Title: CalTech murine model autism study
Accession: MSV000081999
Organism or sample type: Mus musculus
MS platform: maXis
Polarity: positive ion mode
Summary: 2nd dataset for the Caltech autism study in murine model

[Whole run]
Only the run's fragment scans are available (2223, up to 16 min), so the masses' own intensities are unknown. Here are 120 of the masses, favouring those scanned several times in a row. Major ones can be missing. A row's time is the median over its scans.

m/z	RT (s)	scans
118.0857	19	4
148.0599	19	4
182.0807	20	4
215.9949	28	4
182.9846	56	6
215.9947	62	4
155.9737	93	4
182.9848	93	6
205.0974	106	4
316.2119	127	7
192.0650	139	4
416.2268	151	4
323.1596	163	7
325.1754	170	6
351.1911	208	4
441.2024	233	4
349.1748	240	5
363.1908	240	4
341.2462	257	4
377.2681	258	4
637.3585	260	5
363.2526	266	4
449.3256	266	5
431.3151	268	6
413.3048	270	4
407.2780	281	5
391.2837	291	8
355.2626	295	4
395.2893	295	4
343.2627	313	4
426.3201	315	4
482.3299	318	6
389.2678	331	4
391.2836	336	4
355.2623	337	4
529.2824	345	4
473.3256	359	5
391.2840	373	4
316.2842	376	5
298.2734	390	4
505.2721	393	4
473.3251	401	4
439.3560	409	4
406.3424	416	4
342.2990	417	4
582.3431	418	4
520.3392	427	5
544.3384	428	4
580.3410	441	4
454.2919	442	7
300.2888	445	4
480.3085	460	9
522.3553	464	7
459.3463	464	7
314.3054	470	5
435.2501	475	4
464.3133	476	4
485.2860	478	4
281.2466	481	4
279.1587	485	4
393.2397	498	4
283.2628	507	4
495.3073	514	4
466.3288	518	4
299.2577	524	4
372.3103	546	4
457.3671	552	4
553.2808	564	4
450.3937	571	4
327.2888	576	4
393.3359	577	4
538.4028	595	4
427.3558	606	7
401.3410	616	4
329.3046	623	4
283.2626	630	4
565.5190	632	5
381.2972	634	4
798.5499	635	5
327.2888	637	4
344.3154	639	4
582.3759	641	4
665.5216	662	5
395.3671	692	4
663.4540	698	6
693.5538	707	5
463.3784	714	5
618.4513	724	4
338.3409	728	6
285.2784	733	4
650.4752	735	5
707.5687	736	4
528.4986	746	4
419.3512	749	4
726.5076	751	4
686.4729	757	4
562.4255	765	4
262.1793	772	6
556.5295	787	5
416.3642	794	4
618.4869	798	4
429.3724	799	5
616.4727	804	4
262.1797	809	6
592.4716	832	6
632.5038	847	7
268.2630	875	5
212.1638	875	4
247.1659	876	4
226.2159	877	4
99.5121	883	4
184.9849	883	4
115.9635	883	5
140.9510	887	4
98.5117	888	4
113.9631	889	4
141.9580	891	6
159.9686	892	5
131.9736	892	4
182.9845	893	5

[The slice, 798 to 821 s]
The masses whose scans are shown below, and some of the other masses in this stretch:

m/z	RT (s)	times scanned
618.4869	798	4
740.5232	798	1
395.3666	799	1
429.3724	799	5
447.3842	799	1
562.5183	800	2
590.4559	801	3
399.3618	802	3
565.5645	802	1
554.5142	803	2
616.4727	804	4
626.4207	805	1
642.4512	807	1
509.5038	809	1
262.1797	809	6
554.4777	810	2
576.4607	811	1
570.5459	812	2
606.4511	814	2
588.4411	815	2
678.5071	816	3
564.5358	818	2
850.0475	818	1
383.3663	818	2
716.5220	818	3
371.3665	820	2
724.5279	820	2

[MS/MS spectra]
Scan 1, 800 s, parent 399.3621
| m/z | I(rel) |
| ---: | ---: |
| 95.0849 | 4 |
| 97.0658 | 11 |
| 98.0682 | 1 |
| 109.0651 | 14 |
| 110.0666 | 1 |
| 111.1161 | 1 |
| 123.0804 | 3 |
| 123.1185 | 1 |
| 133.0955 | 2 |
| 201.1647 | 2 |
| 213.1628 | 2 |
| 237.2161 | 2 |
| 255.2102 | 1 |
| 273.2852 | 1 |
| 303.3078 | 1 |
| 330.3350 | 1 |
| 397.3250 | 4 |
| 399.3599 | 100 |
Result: Ion C28H47O+, likely [M+H]+ of C28H46O; structure open. Estimated probability 0.84. Class: Steroids and steroid derivatives.
Candidates for C28H46O [M+H]+, with the chance of each: CCC(C)CCCC(C)C1CCC2C3CCC4=CC(=O)CCC4(C)C3CCC12C, p=20%; campest-4-en-3-one, CC(C)C(C)CCC(C)C1CCC2C3CCC4=CC(=O)CCC4(C)C3CCC12C, p=14%; CC(C)CCCC(C)C1CCC2C3C(C)CC4=CC(=O)CCC4(C)C3CCC12C, p=6%; something else, p=60%
Assigned peaks: 399.3599: C28H47O+ (precursor); 255.2102: C19H27+; 213.1628: C16H21+; 123.0804: C8H11O+; 111.1161: C8H15+; 109.0651: C7H9O+; 95.0849: C7H11+

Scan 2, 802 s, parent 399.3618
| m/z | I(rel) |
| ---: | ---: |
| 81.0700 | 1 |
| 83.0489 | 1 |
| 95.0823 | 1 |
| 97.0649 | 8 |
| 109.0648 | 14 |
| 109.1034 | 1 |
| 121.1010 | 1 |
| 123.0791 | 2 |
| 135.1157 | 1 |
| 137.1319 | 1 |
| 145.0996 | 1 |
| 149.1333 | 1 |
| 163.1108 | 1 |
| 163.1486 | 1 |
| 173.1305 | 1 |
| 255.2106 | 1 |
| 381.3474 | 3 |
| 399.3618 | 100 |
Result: [M+H]+ of C28H46O; best candidate, uncertain: campest-4-en-3-one, CC(C)C(C)CCC(C)C1CCC2C3CCC4=CC(=O)CCC4(C)C3CCC12C. Estimated probability 0.67. Class: Steroids and steroid derivatives.
Candidates for C28H46O [M+H]+, with the chance of each: campest-4-en-3-one, CC(C)C(C)CCC(C)C1CCC2C3CCC4=CC(=O)CCC4(C)C3CCC12C, p=67%; CCC(C)CCCC(C)C1CCC2C3CCC4=CC(=O)CCC4(C)C3CCC12C, p=3%; something else, p=30%
Assigned peaks: 399.3618: C28H47O+ (precursor); 255.2106: C19H27+; 163.1108: C11H15O+; 137.1319: C10H17+; 135.1157: C10H15+; 123.0791: C8H11O+; 121.1010: C9H13+; 109.0648: C7H9O+; 97.0649: C6H9O+; 83.0489: C5H7O+; 81.0700: C6H9+

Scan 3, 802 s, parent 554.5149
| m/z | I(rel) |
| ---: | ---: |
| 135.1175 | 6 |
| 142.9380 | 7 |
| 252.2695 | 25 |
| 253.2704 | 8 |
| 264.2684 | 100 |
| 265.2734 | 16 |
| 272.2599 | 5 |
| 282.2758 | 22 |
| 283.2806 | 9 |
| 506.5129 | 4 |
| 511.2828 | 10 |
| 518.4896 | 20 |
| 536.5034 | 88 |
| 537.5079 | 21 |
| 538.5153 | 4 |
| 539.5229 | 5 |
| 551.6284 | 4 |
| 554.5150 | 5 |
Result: A weak lead: Cer 34:1;O3, C34H67NO4, [M+H]+. This scan alone may not settle the call. Estimated probability 0.58.
Assigned peaks: 554.5150: C34H68NO4+ (precursor); 536.5034: C34H66NO3+; 518.4896: C34H64NO2+; 264.2684: C18H34N+

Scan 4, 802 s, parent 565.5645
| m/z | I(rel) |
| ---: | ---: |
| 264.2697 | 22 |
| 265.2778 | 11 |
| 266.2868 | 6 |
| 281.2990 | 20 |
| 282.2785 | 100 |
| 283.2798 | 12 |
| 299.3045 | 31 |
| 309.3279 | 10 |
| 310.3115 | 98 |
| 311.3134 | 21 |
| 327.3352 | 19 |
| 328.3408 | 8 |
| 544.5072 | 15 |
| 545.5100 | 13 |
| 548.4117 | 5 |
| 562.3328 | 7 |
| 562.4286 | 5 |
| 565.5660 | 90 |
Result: Best ion formula, uncertain: C36H73N2O2+.

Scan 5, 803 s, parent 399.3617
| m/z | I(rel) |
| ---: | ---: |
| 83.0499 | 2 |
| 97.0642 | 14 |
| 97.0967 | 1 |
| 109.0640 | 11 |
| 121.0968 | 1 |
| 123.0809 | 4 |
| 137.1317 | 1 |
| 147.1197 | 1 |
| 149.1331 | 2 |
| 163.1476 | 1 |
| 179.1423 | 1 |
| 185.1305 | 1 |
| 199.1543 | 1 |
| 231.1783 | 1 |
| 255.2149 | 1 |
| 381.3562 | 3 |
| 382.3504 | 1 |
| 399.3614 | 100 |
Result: The ion is C28H47O+. Estimated probability 0.97. Class: Steroids and steroid derivatives. This scan alone may not settle the call.
Candidates for C28H46O [M+H]+, with the chance of each: CCC(C)CCCC(C)C1CCC2C3CCC4=CC(=O)CCC4(C)C3CCC12C, p=18%; campest-4-en-3-one, CC(C)C(C)CCC(C)C1CCC2C3CCC4=CC(=O)CCC4(C)C3CCC12C, p=12%; CC(C)CCCC(C)C1CCC2C3C(C)CC4=CC(=O)CCC4(C)C3CCC12C, p=5%; CCC(CCCC(C)C)C1CCC2C3CCC4=CC(=O)CCC4(C)C3CCC12C, p=4%; something else, p=61%
Assigned peaks: 399.3614: C28H47O+ (precursor); 179.1423: C12H19O+; 163.1476: C12H19+; 137.1317: C10H17+; 123.0809: C8H11O+; 109.0640: C7H9O+; 97.0642: C6H9O+

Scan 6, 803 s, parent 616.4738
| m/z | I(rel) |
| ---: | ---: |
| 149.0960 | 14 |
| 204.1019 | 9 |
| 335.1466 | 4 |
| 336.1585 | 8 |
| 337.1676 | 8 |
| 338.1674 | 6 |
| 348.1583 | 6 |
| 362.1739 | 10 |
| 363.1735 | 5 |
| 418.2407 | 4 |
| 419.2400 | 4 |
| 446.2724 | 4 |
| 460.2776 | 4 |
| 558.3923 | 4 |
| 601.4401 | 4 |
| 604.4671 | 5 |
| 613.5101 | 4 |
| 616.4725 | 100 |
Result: Low-mass fragments fit 149.0960 C10H13O+. Formula candidates: C41H62NO3+ 0.12. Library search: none.

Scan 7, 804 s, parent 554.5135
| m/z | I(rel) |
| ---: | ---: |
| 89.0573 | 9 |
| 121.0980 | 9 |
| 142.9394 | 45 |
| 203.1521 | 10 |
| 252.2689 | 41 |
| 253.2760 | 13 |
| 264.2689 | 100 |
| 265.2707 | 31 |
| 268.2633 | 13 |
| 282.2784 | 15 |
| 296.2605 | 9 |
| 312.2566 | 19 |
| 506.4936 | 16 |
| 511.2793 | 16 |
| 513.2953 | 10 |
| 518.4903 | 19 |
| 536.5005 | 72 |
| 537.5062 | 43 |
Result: Ion C34H68NO4+, likely [M+H]+ of C34H67NO4; structure open. Estimated probability 0.86. Class: Sphingolipids.
Assigned peaks: 536.5005: C34H66NO3+; 518.4903: C34H64NO2+; 506.4936: C33H64NO2+; 282.2784: C18H36NO+; 268.2633: C17H34NO+; 264.2689: C18H34N+

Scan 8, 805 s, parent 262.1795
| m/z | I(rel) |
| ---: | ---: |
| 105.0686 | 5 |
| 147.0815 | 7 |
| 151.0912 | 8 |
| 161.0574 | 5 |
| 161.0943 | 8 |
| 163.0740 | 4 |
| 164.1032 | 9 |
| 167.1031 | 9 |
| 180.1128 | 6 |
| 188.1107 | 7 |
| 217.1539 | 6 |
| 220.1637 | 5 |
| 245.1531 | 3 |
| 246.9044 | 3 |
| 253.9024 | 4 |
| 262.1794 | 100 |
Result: Best ion formula, uncertain: C16H24NO2+.

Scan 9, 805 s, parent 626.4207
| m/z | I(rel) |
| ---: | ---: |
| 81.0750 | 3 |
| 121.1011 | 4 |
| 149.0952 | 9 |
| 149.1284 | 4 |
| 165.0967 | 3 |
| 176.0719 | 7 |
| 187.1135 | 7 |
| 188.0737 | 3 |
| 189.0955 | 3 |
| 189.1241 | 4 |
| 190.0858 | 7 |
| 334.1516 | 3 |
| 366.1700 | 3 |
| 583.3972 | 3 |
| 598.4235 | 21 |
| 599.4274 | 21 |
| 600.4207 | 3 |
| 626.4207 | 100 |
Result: Losses from the precursor: CO to 598.4235. Low-mass fragments fit 121.1011 C9H13+. No formula scored well. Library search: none.

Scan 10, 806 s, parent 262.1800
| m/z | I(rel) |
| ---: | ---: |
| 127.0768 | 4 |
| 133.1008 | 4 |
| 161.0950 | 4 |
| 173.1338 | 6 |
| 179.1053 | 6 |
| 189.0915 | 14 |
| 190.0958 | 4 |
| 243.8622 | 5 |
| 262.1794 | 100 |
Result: The ion is C16H24NO2+.

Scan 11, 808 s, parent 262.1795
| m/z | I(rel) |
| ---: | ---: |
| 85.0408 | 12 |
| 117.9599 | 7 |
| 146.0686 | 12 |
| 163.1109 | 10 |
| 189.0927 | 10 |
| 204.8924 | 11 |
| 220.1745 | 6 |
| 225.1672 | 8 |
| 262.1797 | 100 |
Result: Best ion formula, uncertain: C16H24NO2+.

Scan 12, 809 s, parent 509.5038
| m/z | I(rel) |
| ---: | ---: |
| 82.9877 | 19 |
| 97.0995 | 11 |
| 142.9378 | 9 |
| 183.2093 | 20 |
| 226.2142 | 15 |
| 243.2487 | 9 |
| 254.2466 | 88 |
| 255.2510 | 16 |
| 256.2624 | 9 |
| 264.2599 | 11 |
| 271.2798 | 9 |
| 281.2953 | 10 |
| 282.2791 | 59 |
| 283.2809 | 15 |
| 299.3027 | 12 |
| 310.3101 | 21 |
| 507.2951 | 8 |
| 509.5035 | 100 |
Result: Tentatively N-[2-(tetradecanoylamino)ethyl]hexadecanamide, CCCCCCCCCCCCCCCC(=O)NCCNC(=O)CCCCCCCCCCCCC or a related isomer (C32H64N2O2, [M+H]+). This scan alone may not settle the call. Estimated probability 0.57.
Assigned peaks: 509.5035: C32H65N2O2+ (precursor); 310.3101: C20H40NO+; 282.2791: C18H36NO+; 281.2953: C18H37N2+; 256.2624: C16H34NO+; 254.2466: C16H32NO+; 183.2093: C13H27+

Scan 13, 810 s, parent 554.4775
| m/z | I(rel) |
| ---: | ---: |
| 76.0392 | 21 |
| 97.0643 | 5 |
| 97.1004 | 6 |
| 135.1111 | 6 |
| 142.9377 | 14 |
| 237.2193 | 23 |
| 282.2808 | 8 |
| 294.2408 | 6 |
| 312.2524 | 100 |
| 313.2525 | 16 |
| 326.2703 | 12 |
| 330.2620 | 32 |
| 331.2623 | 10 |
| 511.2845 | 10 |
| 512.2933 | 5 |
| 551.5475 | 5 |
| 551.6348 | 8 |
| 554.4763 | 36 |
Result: Ion C33H64NO5+, likely [M+H]+ of C33H63NO5; structure open. This scan alone may not settle the call. Estimated probability 0.77.
Candidates for C33H63NO5 [M+H]+, with the chance of each: Topostin B-553, CCCCCCCCCCCCCC(CC(=O)NCC(=O)O)OC(=O)CCCCCCCCCCCC(C)C, p=22%; 2-(9-tetradecanoyloxyheptadecanoylamino)acetic acid, CCCCCCCCCCCCCC(=O)OC(CCCCCCCC)CCCCCCCC(=O)NCC(=O)O, p=5%; 2-(7-icosanoyloxyundecanoylamino)acetic acid, CCCCCCCCCCCCCCCCCCCC(=O)OC(CCCC)CCCCCC(=O)NCC(=O)O, p=4%; 2-(9-undecanoyloxyicosanoylamino)acetic acid, CCCCCCCCCCCC(CCCCCCCC(=O)NCC(=O)O)OC(=O)CCCCCCCCCC, p=3%; something else, p=66%
Assigned peaks: 554.4763: C33H64NO5+ (precursor); 330.2620: C18H36NO4+; 312.2524: C18H34NO3+; 294.2408: C18H32NO2+; 237.2193: C16H29O+; 97.1004: C7H13+; 97.0643: C6H9O+; 76.0392: C2H6NO2+

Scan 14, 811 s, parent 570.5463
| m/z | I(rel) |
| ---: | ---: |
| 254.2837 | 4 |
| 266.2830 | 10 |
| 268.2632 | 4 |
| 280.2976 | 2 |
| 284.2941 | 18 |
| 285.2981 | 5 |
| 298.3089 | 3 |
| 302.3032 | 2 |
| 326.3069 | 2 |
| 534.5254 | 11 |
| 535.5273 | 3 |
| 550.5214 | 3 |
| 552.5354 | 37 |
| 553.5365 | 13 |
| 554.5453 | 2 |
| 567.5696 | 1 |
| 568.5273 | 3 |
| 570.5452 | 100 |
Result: A weak lead: Cer 35:0;O3, C35H71NO4, [M+H]+. Estimated probability 0.51.
Assigned peaks: 570.5452: C35H72NO4+ (precursor); 552.5354: C35H70NO3+; 302.3032: C18H40NO2+; 298.3089: C19H40NO+; 284.2941: C18H38NO+; 280.2976: C19H38N+; 268.2632: C17H34NO+; 266.2830: C18H36N+; 254.2837: C17H36N+

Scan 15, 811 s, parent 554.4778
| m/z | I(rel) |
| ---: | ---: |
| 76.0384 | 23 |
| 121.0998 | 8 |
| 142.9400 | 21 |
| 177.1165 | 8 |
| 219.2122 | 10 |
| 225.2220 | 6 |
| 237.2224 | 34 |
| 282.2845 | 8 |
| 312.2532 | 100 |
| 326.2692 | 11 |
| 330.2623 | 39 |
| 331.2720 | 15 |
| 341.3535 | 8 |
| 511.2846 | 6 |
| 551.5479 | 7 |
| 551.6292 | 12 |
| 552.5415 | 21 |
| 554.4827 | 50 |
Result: Low-mass fragments fit 76.0384 C2H6NO2+. No formula scored well. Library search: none.

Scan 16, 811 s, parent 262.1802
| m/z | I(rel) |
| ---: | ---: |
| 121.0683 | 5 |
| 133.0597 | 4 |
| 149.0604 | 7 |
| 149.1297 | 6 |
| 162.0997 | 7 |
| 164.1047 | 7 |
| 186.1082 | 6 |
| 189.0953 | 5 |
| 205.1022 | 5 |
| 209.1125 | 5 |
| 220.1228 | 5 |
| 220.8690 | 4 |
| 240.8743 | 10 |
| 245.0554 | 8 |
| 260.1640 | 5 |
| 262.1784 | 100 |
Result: Best ion formula, uncertain: C16H24NO2+. This scan alone may not settle the call.

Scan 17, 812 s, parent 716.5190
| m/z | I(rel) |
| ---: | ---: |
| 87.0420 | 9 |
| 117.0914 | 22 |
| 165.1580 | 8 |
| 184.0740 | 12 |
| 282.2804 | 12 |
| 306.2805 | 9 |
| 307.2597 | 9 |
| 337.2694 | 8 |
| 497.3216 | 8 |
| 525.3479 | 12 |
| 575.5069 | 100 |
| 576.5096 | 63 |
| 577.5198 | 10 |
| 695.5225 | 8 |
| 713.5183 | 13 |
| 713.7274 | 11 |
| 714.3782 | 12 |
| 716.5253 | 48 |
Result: The ion is C39H75NO8P+.

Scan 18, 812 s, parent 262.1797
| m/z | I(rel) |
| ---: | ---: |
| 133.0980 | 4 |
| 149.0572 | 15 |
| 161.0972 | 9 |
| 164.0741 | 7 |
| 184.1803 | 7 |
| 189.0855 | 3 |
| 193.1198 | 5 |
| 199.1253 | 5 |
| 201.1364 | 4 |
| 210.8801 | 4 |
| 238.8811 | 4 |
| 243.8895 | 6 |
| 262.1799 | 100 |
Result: Best ion formula, uncertain: C16H24NO2+. This scan alone may not settle the call.

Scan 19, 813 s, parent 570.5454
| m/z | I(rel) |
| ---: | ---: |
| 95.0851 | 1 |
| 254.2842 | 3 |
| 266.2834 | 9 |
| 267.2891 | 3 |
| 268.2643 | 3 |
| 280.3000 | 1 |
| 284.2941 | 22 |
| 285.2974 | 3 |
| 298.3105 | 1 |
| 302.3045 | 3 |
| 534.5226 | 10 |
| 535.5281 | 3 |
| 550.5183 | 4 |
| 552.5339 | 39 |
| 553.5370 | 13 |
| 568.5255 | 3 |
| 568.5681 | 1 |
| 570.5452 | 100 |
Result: A weak lead: Cer 35:0;O3, C35H71NO4, [M+H]+. Estimated probability 0.52.
Assigned peaks: 570.5452: C35H72NO4+ (precursor); 552.5339: C35H70NO3+; 534.5226: C35H68NO2+; 302.3045: C18H40NO2+; 284.2941: C18H38NO+; 266.2834: C18H36N+; 254.2842: C17H36N+

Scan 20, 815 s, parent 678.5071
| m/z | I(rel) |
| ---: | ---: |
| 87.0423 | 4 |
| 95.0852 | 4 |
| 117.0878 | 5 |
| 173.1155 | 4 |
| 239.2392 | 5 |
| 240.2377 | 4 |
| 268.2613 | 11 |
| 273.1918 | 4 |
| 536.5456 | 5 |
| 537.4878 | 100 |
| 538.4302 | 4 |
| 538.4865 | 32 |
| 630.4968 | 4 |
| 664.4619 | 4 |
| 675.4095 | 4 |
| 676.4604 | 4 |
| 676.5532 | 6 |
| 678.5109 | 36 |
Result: Fragments are those of a phosphatidylethanolamine. Mass fits PE 31:0, C36H72NO8P, as [M+H]+. Sum composition; the individual chains are not resolved.
Assigned peaks: 678.5109: C36H73NO8P+ (precursor); 537.4878: C34H65O4+; 268.2613: C17H34NO+

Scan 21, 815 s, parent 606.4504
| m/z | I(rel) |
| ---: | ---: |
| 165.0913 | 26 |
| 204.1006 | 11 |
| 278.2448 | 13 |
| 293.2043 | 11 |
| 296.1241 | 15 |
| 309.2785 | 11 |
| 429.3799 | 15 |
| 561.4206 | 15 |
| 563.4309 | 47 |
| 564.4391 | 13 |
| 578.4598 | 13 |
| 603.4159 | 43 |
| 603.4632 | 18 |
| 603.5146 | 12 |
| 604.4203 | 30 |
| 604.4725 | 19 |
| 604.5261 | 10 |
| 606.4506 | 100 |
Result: Losses from the precursor: C2H2O to 564.4391. No formula scored well. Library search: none.

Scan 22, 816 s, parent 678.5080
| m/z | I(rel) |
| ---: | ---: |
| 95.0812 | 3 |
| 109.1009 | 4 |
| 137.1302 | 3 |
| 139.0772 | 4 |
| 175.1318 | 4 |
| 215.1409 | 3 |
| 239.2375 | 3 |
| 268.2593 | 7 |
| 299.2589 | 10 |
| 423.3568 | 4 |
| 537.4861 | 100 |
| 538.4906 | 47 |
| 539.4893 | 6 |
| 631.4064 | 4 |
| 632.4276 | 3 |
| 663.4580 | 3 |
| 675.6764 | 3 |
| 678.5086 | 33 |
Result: Fragments are those of a phosphatidylethanolamine. Mass fits PE 31:0, C36H72NO8P, as [M+H]+.
Assigned peaks: 678.5086: C36H73NO8P+ (precursor); 537.4861: C34H65O4+; 423.3568: C23H52O4P+; 175.1318: C9H19O3+

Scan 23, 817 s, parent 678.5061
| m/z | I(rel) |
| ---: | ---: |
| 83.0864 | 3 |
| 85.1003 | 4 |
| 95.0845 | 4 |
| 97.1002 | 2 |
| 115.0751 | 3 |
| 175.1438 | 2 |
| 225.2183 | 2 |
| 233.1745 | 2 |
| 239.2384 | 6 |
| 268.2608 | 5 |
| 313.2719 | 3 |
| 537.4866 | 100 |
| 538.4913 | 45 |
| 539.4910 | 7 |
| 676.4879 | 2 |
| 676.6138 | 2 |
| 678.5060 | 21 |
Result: phosphatidylethanolamine; PE 31:0; C36H72NO8P; [M+H]+.
Assigned peaks: 678.5060: C36H73NO8P+ (precursor); 537.4866: C34H65O4+; 85.1003: C6H13+

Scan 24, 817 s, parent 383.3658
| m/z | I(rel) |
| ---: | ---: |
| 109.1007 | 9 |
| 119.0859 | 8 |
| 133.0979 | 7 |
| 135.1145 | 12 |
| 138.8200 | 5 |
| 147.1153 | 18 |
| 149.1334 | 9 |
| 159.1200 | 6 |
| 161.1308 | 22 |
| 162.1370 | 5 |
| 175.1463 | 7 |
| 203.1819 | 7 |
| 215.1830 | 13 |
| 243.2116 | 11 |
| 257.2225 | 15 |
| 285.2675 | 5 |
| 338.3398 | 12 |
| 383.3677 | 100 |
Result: Best ion formula, uncertain: C28H47+.

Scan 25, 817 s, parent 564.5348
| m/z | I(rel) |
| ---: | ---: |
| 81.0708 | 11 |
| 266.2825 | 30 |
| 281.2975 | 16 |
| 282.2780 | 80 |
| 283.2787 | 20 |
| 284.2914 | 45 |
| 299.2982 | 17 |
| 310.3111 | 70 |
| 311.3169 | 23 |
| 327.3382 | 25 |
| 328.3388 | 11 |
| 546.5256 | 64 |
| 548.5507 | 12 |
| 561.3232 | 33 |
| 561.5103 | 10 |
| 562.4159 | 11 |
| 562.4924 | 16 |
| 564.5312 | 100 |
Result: Ion C36H70NO3+, likely [M+H]+ of C36H69NO3; structure open.

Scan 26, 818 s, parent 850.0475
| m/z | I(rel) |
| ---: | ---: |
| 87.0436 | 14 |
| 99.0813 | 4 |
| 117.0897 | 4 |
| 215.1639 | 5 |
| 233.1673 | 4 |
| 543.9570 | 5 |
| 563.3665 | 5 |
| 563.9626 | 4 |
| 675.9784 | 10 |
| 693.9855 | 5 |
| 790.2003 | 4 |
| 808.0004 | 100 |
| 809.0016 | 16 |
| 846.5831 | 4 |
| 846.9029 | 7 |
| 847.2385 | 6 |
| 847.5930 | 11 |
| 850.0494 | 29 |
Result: Losses from the precursor: C3H6 to 808.0004. Low-mass fragments fit 87.0436 C4H7O2+. No formula scored well. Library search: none.

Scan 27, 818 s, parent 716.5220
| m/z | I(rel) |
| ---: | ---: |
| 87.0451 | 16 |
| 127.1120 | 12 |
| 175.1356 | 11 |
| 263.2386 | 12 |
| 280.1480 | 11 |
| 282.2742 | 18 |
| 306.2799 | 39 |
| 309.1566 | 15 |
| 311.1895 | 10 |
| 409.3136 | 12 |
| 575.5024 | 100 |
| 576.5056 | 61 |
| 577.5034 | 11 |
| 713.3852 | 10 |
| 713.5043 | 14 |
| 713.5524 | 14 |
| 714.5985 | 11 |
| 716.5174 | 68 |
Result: Level 3: PE 34:2 | C39H74NO8P | [M+H]+.
Assigned peaks: 716.5174: C39H75NO8P+ (precursor); 575.5024: C37H67O4+; 309.1566: C16H23NO5+•; 175.1356: C12H17N+•; 127.1120: C8H15O+

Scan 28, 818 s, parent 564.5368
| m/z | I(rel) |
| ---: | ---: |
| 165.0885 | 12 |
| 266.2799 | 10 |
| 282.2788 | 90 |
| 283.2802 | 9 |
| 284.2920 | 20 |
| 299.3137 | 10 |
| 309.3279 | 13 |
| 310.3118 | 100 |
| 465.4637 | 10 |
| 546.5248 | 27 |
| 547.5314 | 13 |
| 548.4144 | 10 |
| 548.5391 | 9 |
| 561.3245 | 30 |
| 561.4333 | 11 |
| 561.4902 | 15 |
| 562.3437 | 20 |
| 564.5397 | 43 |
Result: The ion is C36H70NO3+. This scan alone may not settle the call.

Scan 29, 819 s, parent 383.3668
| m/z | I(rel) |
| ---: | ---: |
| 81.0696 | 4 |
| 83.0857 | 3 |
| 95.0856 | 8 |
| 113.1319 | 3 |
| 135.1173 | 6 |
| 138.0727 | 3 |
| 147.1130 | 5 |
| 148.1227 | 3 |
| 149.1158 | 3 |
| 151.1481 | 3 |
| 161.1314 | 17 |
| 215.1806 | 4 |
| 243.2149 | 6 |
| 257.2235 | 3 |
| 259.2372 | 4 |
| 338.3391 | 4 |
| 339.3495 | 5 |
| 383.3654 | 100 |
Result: Best ion formula, uncertain: C28H47+.

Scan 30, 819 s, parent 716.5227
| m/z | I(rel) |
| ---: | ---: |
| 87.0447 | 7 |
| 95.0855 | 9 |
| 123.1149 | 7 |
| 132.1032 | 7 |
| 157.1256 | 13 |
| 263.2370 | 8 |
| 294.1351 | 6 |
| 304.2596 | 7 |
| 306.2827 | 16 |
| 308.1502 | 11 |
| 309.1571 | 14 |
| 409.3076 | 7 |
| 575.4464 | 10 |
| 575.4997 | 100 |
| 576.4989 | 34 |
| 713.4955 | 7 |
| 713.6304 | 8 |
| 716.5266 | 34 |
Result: Level 3: PE 34:2 | C39H74NO8P | [M+H]+. Sum composition; the individual chains are not resolved.
Assigned peaks: 716.5266: C39H75NO8P+ (precursor); 576.4989: C36H66NO4+; 575.4997: C37H67O4+; 409.3076: C21H46O5P+; 309.1571: C16H23NO5+•; 263.2370: C18H31O+; 95.0855: C7H11+

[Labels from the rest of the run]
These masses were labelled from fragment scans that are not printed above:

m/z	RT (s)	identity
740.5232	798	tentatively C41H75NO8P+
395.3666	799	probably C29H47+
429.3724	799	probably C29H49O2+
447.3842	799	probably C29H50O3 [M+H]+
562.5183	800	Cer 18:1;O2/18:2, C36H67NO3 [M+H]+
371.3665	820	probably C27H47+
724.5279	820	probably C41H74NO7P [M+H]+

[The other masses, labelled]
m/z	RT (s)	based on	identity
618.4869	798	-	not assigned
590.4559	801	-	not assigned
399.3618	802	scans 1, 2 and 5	tentatively campest-4-en-3-one, C28H46O [M+H]+
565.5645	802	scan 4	tentatively C36H73N2O2+
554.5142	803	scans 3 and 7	tentatively Cer 34:1;O3, C34H67NO4 [M+H]+
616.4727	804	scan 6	not assigned
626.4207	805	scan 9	not assigned
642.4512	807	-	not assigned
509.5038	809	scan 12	tentatively N-[2-(tetradecanoylamino)ethyl]hexadecanamide or an isomer, C32H64N2O2 [M+H]+, usually a lab contaminant
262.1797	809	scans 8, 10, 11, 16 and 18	tentatively C16H24NO2+
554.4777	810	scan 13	probably C33H63NO5 [M+H]+
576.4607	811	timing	probably [M+Na]+ of the molecule that gives 554.4777 (C33H63NO5)
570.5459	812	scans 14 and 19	tentatively Cer 35:0;O3, C35H71NO4 [M+H]+
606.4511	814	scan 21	not assigned
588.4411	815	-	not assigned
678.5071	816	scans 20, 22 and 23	PE 31:0, C36H72NO8P [M+H]+
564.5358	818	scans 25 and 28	probably C36H69NO3 [M+H]+
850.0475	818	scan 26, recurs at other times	not assigned (perhaps background, or a peak's tail)
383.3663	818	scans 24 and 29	tentatively C28H47+
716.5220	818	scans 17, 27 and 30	PE 34:2, C39H74NO8P [M+H]+

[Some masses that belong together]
- At 810 s, 2 masses probably come from one molecule, C33H63NO5: 554.4777 [M+H]+ and 576.4607 [M+Na]+.